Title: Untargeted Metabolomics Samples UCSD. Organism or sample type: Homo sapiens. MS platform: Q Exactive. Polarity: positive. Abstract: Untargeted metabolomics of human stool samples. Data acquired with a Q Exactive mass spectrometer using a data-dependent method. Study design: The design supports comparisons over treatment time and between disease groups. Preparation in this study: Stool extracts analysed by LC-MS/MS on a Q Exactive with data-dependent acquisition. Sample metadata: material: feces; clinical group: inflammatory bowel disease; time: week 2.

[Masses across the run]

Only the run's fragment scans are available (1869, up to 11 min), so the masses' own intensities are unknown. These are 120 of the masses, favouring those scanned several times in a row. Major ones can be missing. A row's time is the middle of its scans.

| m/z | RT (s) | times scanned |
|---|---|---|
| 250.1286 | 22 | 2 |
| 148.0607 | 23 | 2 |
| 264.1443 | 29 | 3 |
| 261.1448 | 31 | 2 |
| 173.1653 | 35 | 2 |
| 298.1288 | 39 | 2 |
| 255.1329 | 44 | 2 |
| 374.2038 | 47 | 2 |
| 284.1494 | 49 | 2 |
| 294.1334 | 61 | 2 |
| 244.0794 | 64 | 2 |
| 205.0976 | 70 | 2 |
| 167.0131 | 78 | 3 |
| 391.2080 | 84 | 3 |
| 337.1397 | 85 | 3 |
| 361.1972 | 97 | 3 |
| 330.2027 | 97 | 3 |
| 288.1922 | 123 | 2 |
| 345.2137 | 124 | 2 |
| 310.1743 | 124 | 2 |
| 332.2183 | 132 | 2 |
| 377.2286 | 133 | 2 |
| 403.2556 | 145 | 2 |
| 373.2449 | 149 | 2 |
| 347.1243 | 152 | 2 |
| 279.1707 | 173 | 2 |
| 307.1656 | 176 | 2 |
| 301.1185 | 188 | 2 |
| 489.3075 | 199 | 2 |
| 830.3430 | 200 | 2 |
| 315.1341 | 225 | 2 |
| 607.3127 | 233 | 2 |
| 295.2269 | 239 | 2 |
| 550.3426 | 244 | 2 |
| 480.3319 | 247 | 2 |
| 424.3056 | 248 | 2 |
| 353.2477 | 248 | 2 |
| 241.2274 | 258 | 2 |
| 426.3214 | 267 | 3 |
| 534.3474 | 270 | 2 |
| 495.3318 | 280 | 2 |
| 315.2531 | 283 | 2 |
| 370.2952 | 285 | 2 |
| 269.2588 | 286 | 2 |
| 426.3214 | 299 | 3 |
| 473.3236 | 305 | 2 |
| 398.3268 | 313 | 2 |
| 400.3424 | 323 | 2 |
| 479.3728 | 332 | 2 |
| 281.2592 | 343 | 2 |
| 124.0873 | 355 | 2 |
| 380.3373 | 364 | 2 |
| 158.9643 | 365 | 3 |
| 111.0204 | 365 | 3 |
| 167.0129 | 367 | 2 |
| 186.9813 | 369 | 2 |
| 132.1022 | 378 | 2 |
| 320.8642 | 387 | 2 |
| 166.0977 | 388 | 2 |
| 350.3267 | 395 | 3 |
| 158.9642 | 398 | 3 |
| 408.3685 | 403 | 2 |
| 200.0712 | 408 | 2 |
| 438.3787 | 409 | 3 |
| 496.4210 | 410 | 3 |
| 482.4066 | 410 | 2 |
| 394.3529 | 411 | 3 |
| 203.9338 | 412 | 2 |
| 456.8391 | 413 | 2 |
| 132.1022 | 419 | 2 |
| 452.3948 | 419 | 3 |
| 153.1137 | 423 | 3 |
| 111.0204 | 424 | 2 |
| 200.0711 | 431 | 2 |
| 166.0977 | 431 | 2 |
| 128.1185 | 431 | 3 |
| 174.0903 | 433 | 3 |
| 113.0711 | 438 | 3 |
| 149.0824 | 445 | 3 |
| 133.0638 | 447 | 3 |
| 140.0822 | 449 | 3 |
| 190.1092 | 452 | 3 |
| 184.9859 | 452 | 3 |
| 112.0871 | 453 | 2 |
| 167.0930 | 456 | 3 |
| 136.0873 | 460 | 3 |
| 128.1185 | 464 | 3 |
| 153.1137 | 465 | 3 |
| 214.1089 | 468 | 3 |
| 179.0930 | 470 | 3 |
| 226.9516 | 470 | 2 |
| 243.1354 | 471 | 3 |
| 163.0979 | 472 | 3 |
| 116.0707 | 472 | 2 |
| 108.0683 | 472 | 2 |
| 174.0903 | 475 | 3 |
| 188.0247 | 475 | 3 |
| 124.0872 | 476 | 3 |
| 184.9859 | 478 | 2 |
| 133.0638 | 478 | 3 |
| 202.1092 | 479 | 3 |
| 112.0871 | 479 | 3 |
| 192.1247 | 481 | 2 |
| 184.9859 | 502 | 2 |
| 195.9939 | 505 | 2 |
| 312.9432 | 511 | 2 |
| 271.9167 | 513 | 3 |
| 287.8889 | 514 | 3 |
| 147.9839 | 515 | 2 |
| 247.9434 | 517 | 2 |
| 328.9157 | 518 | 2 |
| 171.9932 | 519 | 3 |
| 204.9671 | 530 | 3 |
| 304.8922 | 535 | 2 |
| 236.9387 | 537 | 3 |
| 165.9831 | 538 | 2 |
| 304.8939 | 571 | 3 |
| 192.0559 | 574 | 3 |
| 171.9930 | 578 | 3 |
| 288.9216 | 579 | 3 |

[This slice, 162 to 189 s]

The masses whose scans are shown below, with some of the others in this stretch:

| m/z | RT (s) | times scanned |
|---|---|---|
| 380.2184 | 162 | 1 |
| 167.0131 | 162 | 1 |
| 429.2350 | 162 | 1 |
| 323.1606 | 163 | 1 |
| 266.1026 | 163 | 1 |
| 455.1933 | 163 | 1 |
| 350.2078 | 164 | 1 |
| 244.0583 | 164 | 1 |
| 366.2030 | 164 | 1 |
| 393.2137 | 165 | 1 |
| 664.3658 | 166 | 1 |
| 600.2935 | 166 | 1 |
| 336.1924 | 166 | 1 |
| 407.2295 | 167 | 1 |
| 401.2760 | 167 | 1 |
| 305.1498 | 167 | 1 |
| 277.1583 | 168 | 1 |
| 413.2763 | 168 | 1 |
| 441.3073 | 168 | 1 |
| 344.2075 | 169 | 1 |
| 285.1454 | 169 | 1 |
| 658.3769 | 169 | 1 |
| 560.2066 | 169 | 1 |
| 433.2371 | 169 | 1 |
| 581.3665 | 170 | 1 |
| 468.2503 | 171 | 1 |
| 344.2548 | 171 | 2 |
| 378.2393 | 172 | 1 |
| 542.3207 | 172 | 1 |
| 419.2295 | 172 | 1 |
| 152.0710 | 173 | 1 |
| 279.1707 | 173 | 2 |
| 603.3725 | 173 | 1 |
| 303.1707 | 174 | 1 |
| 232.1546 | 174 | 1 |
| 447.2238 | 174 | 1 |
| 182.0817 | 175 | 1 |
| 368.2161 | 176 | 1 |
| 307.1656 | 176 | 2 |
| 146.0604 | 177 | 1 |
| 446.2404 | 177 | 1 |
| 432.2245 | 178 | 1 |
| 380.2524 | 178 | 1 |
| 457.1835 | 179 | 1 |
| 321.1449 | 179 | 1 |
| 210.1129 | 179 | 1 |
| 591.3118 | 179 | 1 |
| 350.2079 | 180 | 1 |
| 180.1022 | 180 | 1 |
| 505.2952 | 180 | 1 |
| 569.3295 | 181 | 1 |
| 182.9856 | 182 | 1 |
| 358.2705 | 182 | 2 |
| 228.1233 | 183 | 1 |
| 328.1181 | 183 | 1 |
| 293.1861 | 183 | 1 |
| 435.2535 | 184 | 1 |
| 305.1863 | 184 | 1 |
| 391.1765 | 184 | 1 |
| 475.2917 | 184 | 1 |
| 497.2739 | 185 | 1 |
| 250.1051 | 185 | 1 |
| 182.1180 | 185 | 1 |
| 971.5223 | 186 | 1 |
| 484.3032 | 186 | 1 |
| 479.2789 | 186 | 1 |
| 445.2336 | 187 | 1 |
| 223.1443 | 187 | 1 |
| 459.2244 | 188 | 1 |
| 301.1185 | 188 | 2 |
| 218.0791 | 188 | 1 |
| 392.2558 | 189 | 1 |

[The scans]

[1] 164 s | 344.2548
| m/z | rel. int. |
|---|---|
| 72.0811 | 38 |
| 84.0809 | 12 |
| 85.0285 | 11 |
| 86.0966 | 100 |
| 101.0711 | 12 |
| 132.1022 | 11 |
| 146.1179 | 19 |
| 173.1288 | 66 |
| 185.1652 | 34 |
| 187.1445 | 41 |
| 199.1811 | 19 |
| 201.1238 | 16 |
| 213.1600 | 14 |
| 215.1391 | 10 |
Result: C17H34N3O4+; most likely C17H33N3O4 as [M+H]+. No structure assigned. (p = 0.97). Class: Polypeptides.
Peaks:
- 72.0811: C4H10N+
- 84.0809: C5H10N+
- 85.0285: C4H5O2+
- 86.0966: C5H12N+
- 101.0711: C4H9N2O+
- 132.1022: C6H14NO2+
- 146.1179: C7H16NO2+ (C10H18N2O2 lost)
- 173.1288: C8H17N2O2+ (C9H17NO2 lost)
- 185.1652: C10H21N2O+ (C7H13NO3 lost)
- 187.1445: C9H19N2O2+ (C8H15NO2 lost)
- 199.1811: C11H23N2O+ (C6H11NO3 lost)
- 201.1238: C9H17N2O3+ (C8H17NO lost)
- 213.1600: C11H21N2O2+ (C6H13NO2 lost)
- 215.1391: C10H19N2O3+ (C7H15NO lost)

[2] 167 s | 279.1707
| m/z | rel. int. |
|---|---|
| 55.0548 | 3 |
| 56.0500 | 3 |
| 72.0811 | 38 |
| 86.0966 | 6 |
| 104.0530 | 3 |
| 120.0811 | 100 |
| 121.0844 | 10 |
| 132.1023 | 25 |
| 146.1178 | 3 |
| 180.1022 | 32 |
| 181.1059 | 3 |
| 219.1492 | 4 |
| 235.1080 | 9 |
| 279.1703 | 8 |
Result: C15H23N2O3+; most likely C15H22N2O3 as [M+H]+. No structure assigned. (p = 0.99). Class: Carboxylic acids and derivatives.
Ranked candidates for C15H22N2O3 [M+H]+:
- COC(=O)C(Cc1ccccc1)NC(=O)C(N)C(C)C (0.20)
- none of these (0.80)
Peaks:
- 72.0811: C4H10N+
- 86.0966: C5H12N+ (C10H11NO3 lost)
- 120.0811: C8H10N+ (C7H13NO3 lost)
- 132.1023: C6H14NO2+ (C9H9NO lost)
- 180.1022: C10H14NO2+ (C5H9NO lost)
- 219.1492: C13H19N2O+ (C2H4O2 lost)
- 235.1080: C12H15N2O3+ (C3H8 lost)
- 279.1703: C15H23N2O3+ precursor

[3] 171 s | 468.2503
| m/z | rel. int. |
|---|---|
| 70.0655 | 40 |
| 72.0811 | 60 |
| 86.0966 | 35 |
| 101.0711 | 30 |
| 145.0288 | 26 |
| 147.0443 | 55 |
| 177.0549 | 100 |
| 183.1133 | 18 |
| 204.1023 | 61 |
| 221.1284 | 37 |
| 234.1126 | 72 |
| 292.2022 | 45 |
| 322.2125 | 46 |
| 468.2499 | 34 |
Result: C26H34N3O5+; most likely C26H33N3O5 as [M+H]+. No structure assigned. (p = 0.94).
Ranked candidates for C26H33N3O5 [M+H]+:
- COc1cc(C=CC(=O)N(CCCCN)CCCNC(=O)C=Cc2ccc(O)cc2)ccc1O (0.18)
- COc1cc(C=CC(=O)NCCCN(CCCCN)C(=O)C=Cc2ccc(O)cc2)ccc1O (0.10)
- COc1cc(C=CC(=O)NCCCCNCCCNC(=O)C=Cc2ccc(O)cc2)ccc1O (0.04)
- COc1cc(C=CC(=O)NCCCNCCCCNC(=O)C=Cc2ccc(O)cc2)ccc1O (0.04)
- none of these (0.64)
Peaks:
- 70.0655: C4H8N+
- 72.0811: C4H10N+
- 86.0966: C5H12N+
- 101.0711: C4H9N2O+
- 145.0288: C9H5O2+
- 147.0443: C9H7O2+
- 177.0549: C10H9O3+
- 183.1133: C9H15N2O2+
- 204.1023: C12H14NO2+
- 221.1284: C12H17N2O2+
- 234.1126: C13H16NO3+
- 292.2022: C16H26N3O2+ (C10H8O3 lost)
- 322.2125: C17H28N3O3+ (C9H6O2 lost)
- 468.2499: C26H34N3O5+ precursor

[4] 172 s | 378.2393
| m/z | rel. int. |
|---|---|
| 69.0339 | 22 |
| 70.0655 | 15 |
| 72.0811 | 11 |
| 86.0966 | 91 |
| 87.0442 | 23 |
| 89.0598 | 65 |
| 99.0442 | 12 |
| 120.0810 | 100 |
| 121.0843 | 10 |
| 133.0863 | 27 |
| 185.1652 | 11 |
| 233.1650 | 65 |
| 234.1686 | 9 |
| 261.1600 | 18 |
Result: Tentatively Leu-Phe-Val, CC(C)CC(N)C(=O)NC(Cc1ccccc1)C(=O)NC(C(=O)O)C(C)C or a related isomer (C20H31N3O4, [M+H]+). (p = 0.50).
Peaks:
- 69.0339: C4H5O+
- 70.0655: C4H8N+
- 72.0811: C4H10N+
- 86.0966: C5H12N+
- 87.0442: C4H7O2+
- 99.0442: C5H7O2+
- 120.0810: C8H10N+
- 185.1652: C10H21N2O+ (C10H11NO3 lost)
- 233.1650: C14H21N2O+ (C6H11NO3 lost)
- 261.1600: C15H21N2O2+ (C5H11NO2 lost)

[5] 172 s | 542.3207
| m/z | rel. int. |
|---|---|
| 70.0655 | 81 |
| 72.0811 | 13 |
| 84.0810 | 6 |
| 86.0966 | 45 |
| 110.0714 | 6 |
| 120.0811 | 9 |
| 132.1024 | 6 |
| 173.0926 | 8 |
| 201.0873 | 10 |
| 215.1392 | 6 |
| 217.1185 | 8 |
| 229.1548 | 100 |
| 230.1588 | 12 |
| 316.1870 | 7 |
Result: C25H44N5O8+; most likely C25H43N5O8 as [M+H]+. No structure assigned. (p = 0.79).
Peaks:
- 70.0655: C4H8N+
- 72.0811: C4H10N+
- 84.0810: C5H10N+
- 86.0966: C5H12N+
- 110.0714: C5H8N3+
- 120.0811: C8H10N+
- 132.1024: C6H14NO2+
- 173.0926: C7H13N2O3+
- 201.0873: C8H13N2O4+
- 215.1392: C10H19N2O3+
- 217.1185: C9H17N2O4+
- 229.1548: C11H21N2O3+
- 316.1870: C14H26N3O5+

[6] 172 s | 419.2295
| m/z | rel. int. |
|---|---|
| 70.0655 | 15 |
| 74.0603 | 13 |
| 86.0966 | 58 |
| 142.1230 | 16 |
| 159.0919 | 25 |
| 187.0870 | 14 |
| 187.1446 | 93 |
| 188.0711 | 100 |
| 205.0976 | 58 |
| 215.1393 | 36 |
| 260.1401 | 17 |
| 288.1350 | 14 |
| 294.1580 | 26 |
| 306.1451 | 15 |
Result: Tentatively CCC(C)C(N)C(=O)NC(C(=O)NC(Cc1c[nH]c2ccccc12)C(=O)O)C(C)O or a related isomer (C21H30N4O5, [M+H]+). (p = 0.52). Class: Polypeptides.
Ranked candidates for C21H30N4O5 [M+H]+:
- CCC(C)C(N)C(=O)NC(C(=O)NC(Cc1c[nH]c2ccccc12)C(=O)O)C(C)O (0.34)
- CCC(C)C(NC(=O)C(N)C(C)O)C(=O)NC(Cc1c[nH]c2ccccc12)C(=O)O (0.03)
- none of these (0.63)
Peaks:
- 70.0655: C4H8N+
- 74.0603: C3H8NO+
- 86.0966: C5H12N+
- 142.1230: C8H16NO+
- 159.0919: C10H11N2+
- 187.0870: C11H11N2O+
- 187.1446: C9H19N2O2+
- 188.0711: C11H10NO2+
- 205.0976: C11H13N2O2+
- 215.1393: C10H19N2O3+
- 260.1401: C14H18N3O2+ (C7H13NO3 lost)
- 288.1350: C15H18N3O3+ (C6H13NO2 lost)
- 294.1580: C15H22N2O4+•
- 306.1451: C15H20N3O4+ (C6H11NO lost)

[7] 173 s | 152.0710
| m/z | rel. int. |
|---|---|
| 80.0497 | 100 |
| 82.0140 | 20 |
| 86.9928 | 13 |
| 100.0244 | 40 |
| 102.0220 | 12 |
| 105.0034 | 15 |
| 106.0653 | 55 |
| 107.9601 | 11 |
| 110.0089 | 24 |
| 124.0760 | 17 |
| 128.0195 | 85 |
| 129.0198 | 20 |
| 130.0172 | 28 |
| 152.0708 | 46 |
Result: The ion is C8H10NO2+. Much of the strong signal is not assigned to this ion.

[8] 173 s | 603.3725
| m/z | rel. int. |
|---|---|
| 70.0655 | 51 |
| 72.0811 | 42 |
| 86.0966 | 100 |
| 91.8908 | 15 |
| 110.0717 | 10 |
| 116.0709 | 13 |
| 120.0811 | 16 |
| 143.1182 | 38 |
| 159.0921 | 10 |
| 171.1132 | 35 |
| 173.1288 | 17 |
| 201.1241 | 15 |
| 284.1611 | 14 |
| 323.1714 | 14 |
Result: C27H51N6O9+; most likely C27H50N6O9 as [M+H]+. No structure assigned. (p = 0.94). Class: Carboxylic acids and derivatives.
Peaks:
- 70.0655: C4H8N+
- 72.0811: C4H10N+
- 86.0966: C5H12N+
- 110.0717: C5H8N3+
- 116.0709: C5H10NO2+
- 120.0811: C8H10N+
- 143.1182: C7H15N2O+
- 159.0921: C10H11N2+
- 171.1132: C8H15N2O2+
- 173.1288: C8H17N2O2+
- 201.1241: C9H17N2O3+
- 284.1611: C13H22N3O4+

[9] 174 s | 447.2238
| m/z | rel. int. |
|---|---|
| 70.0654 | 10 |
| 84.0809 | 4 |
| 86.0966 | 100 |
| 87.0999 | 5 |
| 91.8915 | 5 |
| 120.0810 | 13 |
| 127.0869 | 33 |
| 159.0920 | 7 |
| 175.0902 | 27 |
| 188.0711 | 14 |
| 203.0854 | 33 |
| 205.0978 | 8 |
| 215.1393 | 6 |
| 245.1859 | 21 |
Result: Tentatively CCC(C)C(NC(=O)C(N)CCC(=O)O)C(=O)NC(Cc1c[nH]c2ccccc12)C(=O)O or a related isomer (C22H30N4O6, [M+H]+). (p = 0.51). Class: Polypeptides. This scan alone may not settle the call.
Peaks:
- 70.0654: C4H8N+
- 84.0809: C5H10N+
- 86.0966: C5H12N+
- 120.0810: C8H10N+
- 127.0869: C6H11N2O+
- 159.0920: C10H11N2+
- 188.0711: C11H10NO2+
- 203.0854: C16H11+
- 205.0978: C11H13N2O2+
- 215.1393: C10H19N2O3+
- 245.1859: C12H25N2O3+

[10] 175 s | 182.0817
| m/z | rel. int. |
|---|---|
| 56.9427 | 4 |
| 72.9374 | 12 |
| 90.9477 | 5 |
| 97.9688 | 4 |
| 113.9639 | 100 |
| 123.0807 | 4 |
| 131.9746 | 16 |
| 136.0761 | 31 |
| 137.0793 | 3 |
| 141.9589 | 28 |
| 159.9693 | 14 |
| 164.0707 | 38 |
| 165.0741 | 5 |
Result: Tentative composition C9H12NO3+. Much of the strong signal is not assigned to this ion.

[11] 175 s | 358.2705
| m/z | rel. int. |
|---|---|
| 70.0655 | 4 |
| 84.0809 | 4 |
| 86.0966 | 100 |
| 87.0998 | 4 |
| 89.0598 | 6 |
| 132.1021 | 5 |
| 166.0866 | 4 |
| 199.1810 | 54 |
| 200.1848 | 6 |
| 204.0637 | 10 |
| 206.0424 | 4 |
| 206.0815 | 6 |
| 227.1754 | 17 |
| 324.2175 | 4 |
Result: C18H36N3O4+; most likely C18H35N3O4 as [M+H]+. No structure assigned. (p = 0.94).
Ranked candidates for C18H35N3O4 [M+H]+:
- Leu-leu-leu, CC(C)CC(N)C(=O)NC(CC(C)C)C(=O)NC(CC(C)C)C(=O)O (0.15)
- Ile-Ile-Ile, CCC(C)C(N)C(=O)NC(C(=O)NC(C(=O)O)C(C)CC)C(C)CC (0.04)
- none of these (0.81)
Peaks:
- 84.0809: C5H10N+
- 86.0966: C5H12N+
- 132.1021: C6H14NO2+
- 166.0866: C9H12NO2+
- 199.1810: C11H23N2O+ (C7H13NO3 lost)
- 227.1754: C12H23N2O2+ (C6H13NO2 lost)

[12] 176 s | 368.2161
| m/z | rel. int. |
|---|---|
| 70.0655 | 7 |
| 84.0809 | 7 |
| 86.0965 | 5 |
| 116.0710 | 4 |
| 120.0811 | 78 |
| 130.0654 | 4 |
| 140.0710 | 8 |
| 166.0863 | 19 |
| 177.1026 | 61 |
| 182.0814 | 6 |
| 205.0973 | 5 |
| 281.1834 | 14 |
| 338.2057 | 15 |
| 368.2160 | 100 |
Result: Tentative composition C16H31N3NaO5+. This scan alone may not settle the call. (p = 0.70).
Peaks:
- 70.0655: C4H8N+
- 84.0809: C5H10N+
- 86.0965: C5H12N+
- 116.0710: C5H10NO2+
- 120.0811: C8H10N+
- 130.0654: C9H8N+
- 140.0710: C7H10NO2+
- 166.0863: C9H12NO2+
- 177.1026: C10H13N2O+
- 182.0814: C9H12NO3+
- 281.1834: C13H26N2NaO3+ (C3H5NO2 lost)
- 338.2057: C15H29N3NaO4+ (CH2O lost)
- 368.2160: C16H31N3NaO5+ precursor

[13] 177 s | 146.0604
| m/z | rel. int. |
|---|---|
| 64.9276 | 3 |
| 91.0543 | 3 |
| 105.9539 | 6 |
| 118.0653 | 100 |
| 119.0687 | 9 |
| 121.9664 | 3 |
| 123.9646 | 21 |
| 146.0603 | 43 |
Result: The ion is C9H8NO+. This scan alone may not settle the call. (p = 0.92).
Peaks:
- 118.0653: C8H8N+ (CO lost)
- 146.0603: C9H8NO+ precursor

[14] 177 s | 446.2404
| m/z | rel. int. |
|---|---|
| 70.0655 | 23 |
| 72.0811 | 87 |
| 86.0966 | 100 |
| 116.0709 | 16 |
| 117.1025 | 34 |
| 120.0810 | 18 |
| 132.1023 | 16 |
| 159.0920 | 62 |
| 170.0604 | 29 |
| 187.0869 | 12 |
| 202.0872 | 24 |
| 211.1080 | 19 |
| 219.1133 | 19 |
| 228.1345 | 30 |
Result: Tentative composition C22H32N5O5+. (p = 0.62).
Peaks:
- 70.0655: C4H8N+
- 72.0811: C4H10N+
- 86.0966: C5H12N+
- 116.0709: C5H10NO2+
- 117.1025: C5H13N2O+
- 120.0810: C8H10N+
- 132.1023: C6H14NO2+
- 159.0920: C10H11N2+
- 170.0604: C11H8NO+
- 187.0869: C11H11N2O+
- 202.0872: C12H12NO2+
- 211.1080: C10H15N2O3+
- 219.1133: C12H15N2O2+
- 228.1345: C10H18N3O3+

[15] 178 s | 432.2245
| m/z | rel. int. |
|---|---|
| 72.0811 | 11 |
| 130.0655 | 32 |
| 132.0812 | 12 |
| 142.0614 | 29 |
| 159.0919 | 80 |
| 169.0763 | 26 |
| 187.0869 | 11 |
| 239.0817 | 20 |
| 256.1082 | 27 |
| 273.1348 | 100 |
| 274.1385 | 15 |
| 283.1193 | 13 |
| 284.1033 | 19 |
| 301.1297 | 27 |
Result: Tentatively CC(C)CC(NC(=O)C(Cc1c[nH]c2ccccc12)NC(=O)C(N)CC(N)=O)C(=O)O or a related isomer (C21H29N5O5, [M+H]+). (p = 0.51). Class: Polypeptides.
Peaks:
- 72.0811: C4H10N+
- 130.0655: C9H8N+
- 132.0812: C9H10N+
- 142.0614: C5H8N3O2+
- 159.0919: C10H11N2+
- 169.0763: C11H9N2+
- 187.0869: C11H11N2O+
- 239.0817: C14H11N2O2+ (C7H19N3O3 lost)
- 256.1082: C14H14N3O2+ (C7H16N2O3 lost)
- 273.1348: C14H17N4O2+ (C7H13NO3 lost)
- 283.1193: C15H15N4O2+ (C6H15NO3 lost)
- 284.1033: C15H14N3O3+ (C6H16N2O2 lost)
- 301.1297: C15H17N4O3+ (C6H13NO2 lost)

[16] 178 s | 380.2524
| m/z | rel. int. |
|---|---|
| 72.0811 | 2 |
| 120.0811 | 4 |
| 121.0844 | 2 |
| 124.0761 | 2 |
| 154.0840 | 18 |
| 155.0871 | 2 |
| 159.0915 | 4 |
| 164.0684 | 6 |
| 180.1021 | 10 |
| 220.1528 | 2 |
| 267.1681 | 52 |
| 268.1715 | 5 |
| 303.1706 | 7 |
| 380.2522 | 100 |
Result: Elutes with scan 11, and together they fit one molecule, C18H35N3O4, as [M+H]+ there and [M+Na]+ here. So this ion is probably C18H35N3NaO4+.
Peaks:
- 120.0811: C8H10N+
- 154.0840: C6H13NNaO2+
- 159.0915: C10H11N2+
- 164.0684: C7H11NNaO2+
- 180.1021: C10H14NO2+
- 267.1681: C12H24N2NaO3+ (C6H11NO lost)
- 380.2522: C18H35N3NaO4+ precursor

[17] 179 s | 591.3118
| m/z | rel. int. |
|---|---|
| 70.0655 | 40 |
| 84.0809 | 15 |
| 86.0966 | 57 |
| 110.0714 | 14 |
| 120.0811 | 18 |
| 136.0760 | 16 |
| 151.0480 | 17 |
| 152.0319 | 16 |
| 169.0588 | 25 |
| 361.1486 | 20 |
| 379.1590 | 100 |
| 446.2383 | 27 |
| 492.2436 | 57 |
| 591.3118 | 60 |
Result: C26H44N6NaO8+; most likely C26H44N6O8 as [M+Na]+. No structure assigned. This ion alone may not settle the call. (p = 0.84).
Peaks:
- 70.0655: C4H8N+
- 84.0809: C5H10N+
- 86.0966: C5H12N+
- 110.0714: C5H8N3+
- 120.0811: C8H10N+
- 136.0760: C8H10NO+
- 151.0480: C5H8N2NaO2+
- 152.0319: C5H7NNaO3+
- 169.0588: C5H10N2NaO3+
- 446.2383: C20H33N5NaO5+ (C6H11NO3 lost)
- 492.2436: C21H35N5NaO7+ (C5H9NO lost)
- 591.3118: C26H44N6NaO8+ precursor

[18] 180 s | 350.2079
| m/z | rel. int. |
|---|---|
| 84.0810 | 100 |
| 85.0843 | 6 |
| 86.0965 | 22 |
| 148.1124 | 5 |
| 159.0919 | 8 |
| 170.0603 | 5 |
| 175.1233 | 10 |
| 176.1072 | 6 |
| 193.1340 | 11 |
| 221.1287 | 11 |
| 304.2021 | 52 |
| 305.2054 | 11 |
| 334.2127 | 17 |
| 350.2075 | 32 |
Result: Tentative composition C18H28N3O4+. (p = 0.77).
Peaks:
- 84.0810: C5H10N+
- 86.0965: C5H12N+
- 148.1124: C10H14N+
- 159.0919: C10H11N2+ (C8H17NO4 lost)
- 170.0603: C11H8NO+
- 175.1233: C11H15N2+ (C7H13NO4 lost)
- 176.1072: C11H14NO+ (C7H14N2O3 lost)
- 193.1340: C11H17N2O+ (C7H11NO3 lost)
- 221.1287: C12H17N2O2+ (C6H11NO2 lost)
- 304.2021: C17H26N3O2+ (CH2O2 lost)
- 350.2075: C18H28N3O4+ precursor

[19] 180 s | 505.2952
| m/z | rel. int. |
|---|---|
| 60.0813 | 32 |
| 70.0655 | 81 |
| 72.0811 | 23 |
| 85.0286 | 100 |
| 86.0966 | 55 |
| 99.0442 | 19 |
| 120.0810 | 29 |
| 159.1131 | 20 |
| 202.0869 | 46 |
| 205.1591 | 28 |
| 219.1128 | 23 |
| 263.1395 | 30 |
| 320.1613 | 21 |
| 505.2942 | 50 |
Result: Low-mass fragments fit 159.1131 C7H15N2O2+, 120.0810 C8H10N+, 99.0442 C5H7O2+, 86.0966 C5H12N+, 85.0286 C4H5O2+, 72.0811 C4H10N+, 70.0655 C4H8N+, 60.0813 C3H10N+. Often a marker: 120.0810 (phenylalanine immonium), 86.0966 (leucine or isoleucine immonium), 85.0286 (the acylcarnitine marker); isomers are possible.

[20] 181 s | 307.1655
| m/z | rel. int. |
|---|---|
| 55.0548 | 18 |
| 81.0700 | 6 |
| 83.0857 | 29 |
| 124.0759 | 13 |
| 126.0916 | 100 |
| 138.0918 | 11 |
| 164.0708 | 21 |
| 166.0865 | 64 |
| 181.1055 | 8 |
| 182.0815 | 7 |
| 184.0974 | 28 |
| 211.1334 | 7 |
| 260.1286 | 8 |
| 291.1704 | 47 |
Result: Tentative composition C16H23N2O4+. This scan alone may not settle the call. (p = 0.83).
Peaks:
- 55.0548: C4H7+
- 81.0700: C6H9+
- 83.0857: C6H11+
- 124.0759: C7H10NO+ (C9H13NO3 lost)
- 126.0916: C7H12NO+ (C9H11NO3 lost)
- 138.0918: C8H12NO+ (C8H11NO3 lost)
- 164.0708: C9H10NO2+ (C7H13NO2 lost)
- 166.0865: C9H12NO2+ (C7H11NO2 lost)
- 182.0815: C9H12NO3+ (C7H11NO lost)
- 184.0974: C9H14NO3+ (C7H9NO lost)
- 211.1334: C12H19O3+ (C4H4N2O lost)
- 260.1286: C15H18NO3+ (CH5NO lost)

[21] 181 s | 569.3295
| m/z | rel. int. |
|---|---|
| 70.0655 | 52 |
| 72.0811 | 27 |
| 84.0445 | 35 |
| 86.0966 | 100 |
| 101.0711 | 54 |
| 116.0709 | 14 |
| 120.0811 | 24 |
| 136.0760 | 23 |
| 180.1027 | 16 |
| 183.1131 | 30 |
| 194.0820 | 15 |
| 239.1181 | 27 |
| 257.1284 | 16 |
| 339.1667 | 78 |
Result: Appears at about the same time as scan 17, and the two masses fit one molecule, C26H44N6O8, as [M+Na]+ there and [M+H]+ here. So this ion is probably C26H45N6O8+.
Peaks:
- 70.0655: C4H8N+
- 72.0811: C4H10N+
- 84.0445: C4H6NO+
- 86.0966: C5H12N+
- 101.0711: C4H9N2O+
- 116.0709: C5H10NO2+
- 120.0811: C8H10N+
- 136.0760: C8H10NO+
- 180.1027: C10H14NO2+
- 183.1131: C9H15N2O2+
- 194.0820: C10H12NO3+
- 239.1181: C15H15N2O+
- 257.1284: C15H17N2O2+
- 339.1667: C15H23N4O5+

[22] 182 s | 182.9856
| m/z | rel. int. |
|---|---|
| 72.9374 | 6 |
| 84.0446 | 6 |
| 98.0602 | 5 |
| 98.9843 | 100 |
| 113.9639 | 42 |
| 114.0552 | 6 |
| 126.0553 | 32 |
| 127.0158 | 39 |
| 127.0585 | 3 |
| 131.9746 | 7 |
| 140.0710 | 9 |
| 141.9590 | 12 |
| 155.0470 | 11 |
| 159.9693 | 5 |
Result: Reads as inorganic or metal-containing ion. (p = 0.80)

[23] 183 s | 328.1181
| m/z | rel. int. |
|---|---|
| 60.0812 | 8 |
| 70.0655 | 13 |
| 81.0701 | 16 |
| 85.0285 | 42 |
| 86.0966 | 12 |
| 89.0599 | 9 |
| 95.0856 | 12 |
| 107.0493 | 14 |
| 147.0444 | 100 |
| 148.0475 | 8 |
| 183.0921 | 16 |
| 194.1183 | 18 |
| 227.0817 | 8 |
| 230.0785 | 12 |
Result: Tentative composition C18H18NO5+. (p = 0.55).
Peaks:
- 60.0812: C3H10N+
- 70.0655: C4H8N+
- 81.0701: C6H9+
- 85.0285: C4H5O2+
- 95.0856: C7H11+
- 107.0493: C7H7O+
- 147.0444: C9H7O2+ (C9H11NO3 lost)

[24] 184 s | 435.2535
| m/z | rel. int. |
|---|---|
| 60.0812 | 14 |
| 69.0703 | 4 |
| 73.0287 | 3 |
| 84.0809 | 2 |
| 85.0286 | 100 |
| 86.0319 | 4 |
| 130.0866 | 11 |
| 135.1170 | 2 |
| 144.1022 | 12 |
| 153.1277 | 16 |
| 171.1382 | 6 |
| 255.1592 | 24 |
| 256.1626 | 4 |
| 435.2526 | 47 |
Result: Low-mass fragments fit 171.1382 C10H19O2+, 153.1277 C10H17O+, 144.1022 C7H14NO2+, 130.0866 C6H12NO2+, 85.0286 C4H5O2+, 60.0812 C3H10N+. Often a marker: 85.0286 (the acylcarnitine marker); isomers are possible. Tentative formulas, best first: C20H39N2O6S+, score 0.16.

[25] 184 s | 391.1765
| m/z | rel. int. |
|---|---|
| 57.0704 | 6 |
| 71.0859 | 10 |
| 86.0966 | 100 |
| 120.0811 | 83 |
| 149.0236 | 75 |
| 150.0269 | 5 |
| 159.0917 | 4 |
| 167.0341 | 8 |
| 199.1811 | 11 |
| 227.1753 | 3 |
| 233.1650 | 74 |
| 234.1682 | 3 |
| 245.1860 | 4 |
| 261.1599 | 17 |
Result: Low-mass fragments fit 120.0811 C8H10N+, 86.0966 C5H12N+, 71.0859 C5H11+, 57.0704 C4H9+. Often a marker: 120.0811 (phenylalanine immonium), 86.0966 (leucine or isoleucine immonium); isomers are possible.

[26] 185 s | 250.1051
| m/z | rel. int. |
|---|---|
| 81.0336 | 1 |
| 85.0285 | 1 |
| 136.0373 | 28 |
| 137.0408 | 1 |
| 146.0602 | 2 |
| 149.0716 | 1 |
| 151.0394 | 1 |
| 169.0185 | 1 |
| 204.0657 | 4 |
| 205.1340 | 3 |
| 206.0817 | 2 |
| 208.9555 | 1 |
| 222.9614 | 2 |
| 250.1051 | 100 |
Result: Tentative composition C11H17NNaO4+. (p = 0.75).
Peaks:
- 81.0336: C5H5O+ (C6H12NNaO3 lost)
- 85.0285: C4H5O2+ (C7H12NNaO2 lost)
- 136.0373: C5H7NNaO2+ (C6H10O2 lost)
- 146.0602: C9H8NO+
- 151.0394: C8H7O3+
- 250.1051: C11H17NNaO4+ precursor

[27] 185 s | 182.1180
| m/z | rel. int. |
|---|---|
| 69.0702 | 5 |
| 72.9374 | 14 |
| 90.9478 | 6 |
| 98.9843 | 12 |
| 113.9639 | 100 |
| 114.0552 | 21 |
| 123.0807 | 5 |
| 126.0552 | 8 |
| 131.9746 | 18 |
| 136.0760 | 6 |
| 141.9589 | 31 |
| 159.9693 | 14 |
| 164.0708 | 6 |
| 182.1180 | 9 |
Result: The ion is C10H16NO2+. May be an in-source fragment. Much of the strong signal is not assigned to this ion.

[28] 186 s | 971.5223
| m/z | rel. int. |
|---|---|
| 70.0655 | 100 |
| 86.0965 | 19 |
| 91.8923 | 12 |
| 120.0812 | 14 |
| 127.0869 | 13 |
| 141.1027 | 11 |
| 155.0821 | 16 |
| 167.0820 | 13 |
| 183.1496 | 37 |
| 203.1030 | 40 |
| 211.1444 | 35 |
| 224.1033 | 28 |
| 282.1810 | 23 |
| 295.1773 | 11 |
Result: Low-mass fragments fit 167.0820 C8H11N2O2+, 155.0821 C7H11N2O2+, 141.1027 C7H13N2O+, 127.0869 C6H11N2O+, 120.0812 C8H10N+, 86.0965 C5H12N+, 70.0655 C4H8N+. Often a marker: 86.0965 (leucine or isoleucine immonium), 70.0655 (proline immonium); isomers are possible.

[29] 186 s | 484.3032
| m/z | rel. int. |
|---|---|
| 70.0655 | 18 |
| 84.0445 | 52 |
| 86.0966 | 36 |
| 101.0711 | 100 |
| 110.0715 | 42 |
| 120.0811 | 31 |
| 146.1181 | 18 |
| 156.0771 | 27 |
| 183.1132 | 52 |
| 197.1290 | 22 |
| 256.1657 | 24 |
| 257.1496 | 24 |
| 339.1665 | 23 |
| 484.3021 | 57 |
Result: C24H42N3O7+; most likely C24H41N3O7 as [M+H]+. No structure assigned. (p = 0.76). Class: Carboxylic acids and derivatives. This scan alone may not settle the call.
Peaks:
- 70.0655: C4H8N+
- 84.0445: C4H6NO+
- 86.0966: C5H12N+
- 101.0711: C4H9N2O+
- 110.0715: C5H8N3+
- 120.0811: C8H10N+
- 146.1181: C7H16NO2+
- 156.0771: C6H10N3O2+
- 183.1132: C9H15N2O2+
- 197.1290: C10H17N2O2+
- 256.1657: C12H22N3O3+
- 257.1496: C12H21N2O4+
- 484.3021: C24H42N3O7+ precursor

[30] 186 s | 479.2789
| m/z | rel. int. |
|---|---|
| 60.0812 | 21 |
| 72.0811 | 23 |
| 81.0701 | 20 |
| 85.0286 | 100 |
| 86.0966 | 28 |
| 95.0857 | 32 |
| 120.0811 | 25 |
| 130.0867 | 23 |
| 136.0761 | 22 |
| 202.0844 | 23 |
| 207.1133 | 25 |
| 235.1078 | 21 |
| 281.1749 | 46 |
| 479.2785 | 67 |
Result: Low-mass fragments fit 136.0761 C8H10NO+, 130.0867 C6H12NO2+, 120.0811 C8H10N+, 95.0857 C7H11+, 86.0966 C5H12N+, 85.0286 C4H5O2+, 81.0701 C6H9+, 72.0811 C4H10N+, 60.0812 C3H10N+. Often a marker: 136.0761 (tyrosine immonium), 120.0811 (phenylalanine immonium), 86.0966 (leucine or isoleucine immonium); isomers are possible. Tentative formulas, best first: C22H43N2O7S+, score 0.08.

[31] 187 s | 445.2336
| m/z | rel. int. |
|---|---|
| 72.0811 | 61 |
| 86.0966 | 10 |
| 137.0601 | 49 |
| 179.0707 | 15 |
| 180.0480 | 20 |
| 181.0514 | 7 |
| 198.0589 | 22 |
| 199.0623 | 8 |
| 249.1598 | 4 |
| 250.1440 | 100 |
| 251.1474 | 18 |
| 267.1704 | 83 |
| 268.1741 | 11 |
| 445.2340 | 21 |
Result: [M+H]+ of C24H32N2O6; best candidate, uncertain: JBIR-94, COc1cc(CCC(=O)NCCCCNC(=O)CCc2ccc(O)c(OC)c2)ccc1O. (p = 0.67). Class: Phenols.
Ranked candidates for C24H32N2O6 [M+H]+:
- JBIR-94, COc1cc(CCC(=O)NCCCCNC(=O)CCc2ccc(O)c(OC)c2)ccc1O (0.67)
- none of these (0.33)
Peaks:
- 72.0811: C4H10N+
- 86.0966: C5H12N+
- 137.0601: C8H9O2+
- 179.0707: C10H11O3+
- 249.1598: C14H21N2O2+ (C10H12O4 lost)
- 250.1440: C14H20NO3+ (C10H13NO3 lost)
- 267.1704: C14H23N2O3+ (C10H10O3 lost)
- 445.2340: C24H33N2O6+ precursor

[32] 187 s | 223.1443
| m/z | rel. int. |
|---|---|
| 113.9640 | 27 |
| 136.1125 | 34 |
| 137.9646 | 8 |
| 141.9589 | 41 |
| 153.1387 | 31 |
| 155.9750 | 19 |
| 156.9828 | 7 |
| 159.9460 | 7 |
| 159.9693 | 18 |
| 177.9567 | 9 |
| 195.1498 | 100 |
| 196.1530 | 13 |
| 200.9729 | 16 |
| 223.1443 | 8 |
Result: Tentative composition C12H19N2O2+. (p = 0.75).
Peaks:
- 136.1125: C9H14N+ (C3H5NO2 lost)
- 153.1387: C9H17N2+ (C3H2O2 lost)
- 195.1498: C11H19N2O+ (CO lost)
- 223.1443: C12H19N2O2+ precursor

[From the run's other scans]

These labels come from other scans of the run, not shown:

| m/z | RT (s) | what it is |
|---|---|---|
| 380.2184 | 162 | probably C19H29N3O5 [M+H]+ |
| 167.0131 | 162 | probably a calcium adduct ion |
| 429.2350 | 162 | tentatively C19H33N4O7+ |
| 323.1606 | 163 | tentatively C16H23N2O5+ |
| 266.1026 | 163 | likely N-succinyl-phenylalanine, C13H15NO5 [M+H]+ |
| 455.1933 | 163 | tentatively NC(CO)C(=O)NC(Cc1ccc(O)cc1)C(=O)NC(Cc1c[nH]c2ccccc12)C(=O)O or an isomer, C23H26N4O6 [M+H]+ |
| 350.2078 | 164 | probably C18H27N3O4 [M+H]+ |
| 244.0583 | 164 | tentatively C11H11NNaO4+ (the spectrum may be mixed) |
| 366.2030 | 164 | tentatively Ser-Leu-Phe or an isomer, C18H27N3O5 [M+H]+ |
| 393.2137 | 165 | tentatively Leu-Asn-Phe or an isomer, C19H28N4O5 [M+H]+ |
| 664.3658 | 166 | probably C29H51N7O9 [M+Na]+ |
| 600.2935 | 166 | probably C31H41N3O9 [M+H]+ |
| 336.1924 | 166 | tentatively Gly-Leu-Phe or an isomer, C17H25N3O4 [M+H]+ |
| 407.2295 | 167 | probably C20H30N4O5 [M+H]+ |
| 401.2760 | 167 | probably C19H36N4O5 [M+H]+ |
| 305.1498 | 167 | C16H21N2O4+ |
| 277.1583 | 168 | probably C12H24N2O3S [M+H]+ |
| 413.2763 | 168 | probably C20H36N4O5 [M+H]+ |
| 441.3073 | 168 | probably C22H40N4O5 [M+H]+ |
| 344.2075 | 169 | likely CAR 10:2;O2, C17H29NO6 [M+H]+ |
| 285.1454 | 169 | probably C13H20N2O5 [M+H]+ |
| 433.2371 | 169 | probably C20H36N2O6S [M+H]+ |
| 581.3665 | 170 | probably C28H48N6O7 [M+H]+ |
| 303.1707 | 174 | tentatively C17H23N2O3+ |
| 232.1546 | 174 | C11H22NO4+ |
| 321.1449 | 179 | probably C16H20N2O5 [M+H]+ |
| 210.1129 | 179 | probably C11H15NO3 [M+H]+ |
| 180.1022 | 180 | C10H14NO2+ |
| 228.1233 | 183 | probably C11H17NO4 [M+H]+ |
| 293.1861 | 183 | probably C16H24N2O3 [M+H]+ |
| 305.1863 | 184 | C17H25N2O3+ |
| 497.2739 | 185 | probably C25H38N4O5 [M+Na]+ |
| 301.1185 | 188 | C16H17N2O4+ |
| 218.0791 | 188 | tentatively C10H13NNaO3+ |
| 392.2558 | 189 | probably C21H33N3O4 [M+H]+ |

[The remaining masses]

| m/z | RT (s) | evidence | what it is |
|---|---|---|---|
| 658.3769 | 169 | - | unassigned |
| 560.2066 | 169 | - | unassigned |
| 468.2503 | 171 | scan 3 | probably C26H33N3O5 [M+H]+ |
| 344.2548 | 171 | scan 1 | probably C17H33N3O4 [M+H]+ |
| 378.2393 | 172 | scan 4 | tentatively Leu-Phe-Val or an isomer, C20H31N3O4 [M+H]+ |
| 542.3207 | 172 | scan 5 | probably C25H43N5O8 [M+H]+ |
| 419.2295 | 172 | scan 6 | tentatively CCC(C)C(N)C(=O)NC(C(=O)NC(Cc1c[nH]c2ccccc12)C(=O)O)C(C)O or an isomer, C21H30N4O5 [M+H]+ |
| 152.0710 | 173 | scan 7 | probably C8H10NO2+ (the spectrum may be mixed) |
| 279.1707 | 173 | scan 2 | probably C15H22N2O3 [M+H]+ |
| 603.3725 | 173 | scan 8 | probably C27H50N6O9 [M+H]+ |
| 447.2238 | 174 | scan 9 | tentatively CCC(C)C(NC(=O)C(N)CCC(=O)O)C(=O)NC(Cc1c[nH]c2ccccc12)C(=O)O or an isomer, C22H30N4O6 [M+H]+ |
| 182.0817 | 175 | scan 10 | tentatively C9H12NO3+ (the spectrum may be mixed) |
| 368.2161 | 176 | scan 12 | tentatively C16H31N3NaO5+ |
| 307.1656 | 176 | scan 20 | tentatively C16H23N2O4+ |
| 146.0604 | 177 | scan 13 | probably C9H8NO+ |
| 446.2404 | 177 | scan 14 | tentatively C22H32N5O5+ |
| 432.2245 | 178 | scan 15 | tentatively CC(C)CC(NC(=O)C(Cc1c[nH]c2ccccc12)NC(=O)C(N)CC(N)=O)C(=O)O or an isomer, C21H29N5O5 [M+H]+ |
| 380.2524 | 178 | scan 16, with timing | probably [M+Na]+ of the molecule that gives 358.2705 (C18H35N3O4) |
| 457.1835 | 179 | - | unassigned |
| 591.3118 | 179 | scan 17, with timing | probably [M+Na]+ of the molecule that gives 569.3295 (C26H44N6O8) |
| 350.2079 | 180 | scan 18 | tentatively C18H28N3O4+ |
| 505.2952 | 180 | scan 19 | unassigned |
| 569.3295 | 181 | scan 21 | probably C26H44N6O8 [M+H]+ |
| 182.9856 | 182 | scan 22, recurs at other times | probably an inorganic or metal-containing ion (perhaps background, or a peak's tail) |
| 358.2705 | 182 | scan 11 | probably C18H35N3O4 [M+H]+ |
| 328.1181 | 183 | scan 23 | tentatively C18H18NO5+ |
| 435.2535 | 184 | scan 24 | unassigned |
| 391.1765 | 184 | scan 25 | unassigned |
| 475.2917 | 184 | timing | probably [M+H]+ of the molecule that gives 497.2739 (C25H38N4O5) |
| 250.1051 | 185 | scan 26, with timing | probably [M+Na]+ of the molecule that gives 228.1233 (C11H17NO4) |
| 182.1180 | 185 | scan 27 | probably C10H16NO2+ (the spectrum may be mixed) |
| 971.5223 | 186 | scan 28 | unassigned |
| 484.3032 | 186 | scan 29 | probably C24H41N3O7 [M+H]+ |
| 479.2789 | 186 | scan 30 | unassigned |
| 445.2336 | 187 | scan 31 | tentatively JBIR-94, C24H32N2O6 [M+H]+ |
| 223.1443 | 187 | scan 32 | tentatively C12H19N2O2+ |
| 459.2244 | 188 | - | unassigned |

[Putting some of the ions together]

- At 181 s, 2 masses probably come from one molecule, C26H44N6O8: 569.3295 [M+H]+ and 591.3118 [M+Na]+.
- At 182 s, 2 masses probably come from one molecule, C18H35N3O4: 358.2705 [M+H]+ and 380.2524 [M+Na]+.
- At 183 s, 2 masses probably come from one molecule, C11H17NO4: 228.1233 [M+H]+ and 250.1051 [M+Na]+.
- At 185 s, 2 masses probably come from one molecule, C25H38N4O5: 497.2739 [M+Na]+ and 475.2917 [M+H]+.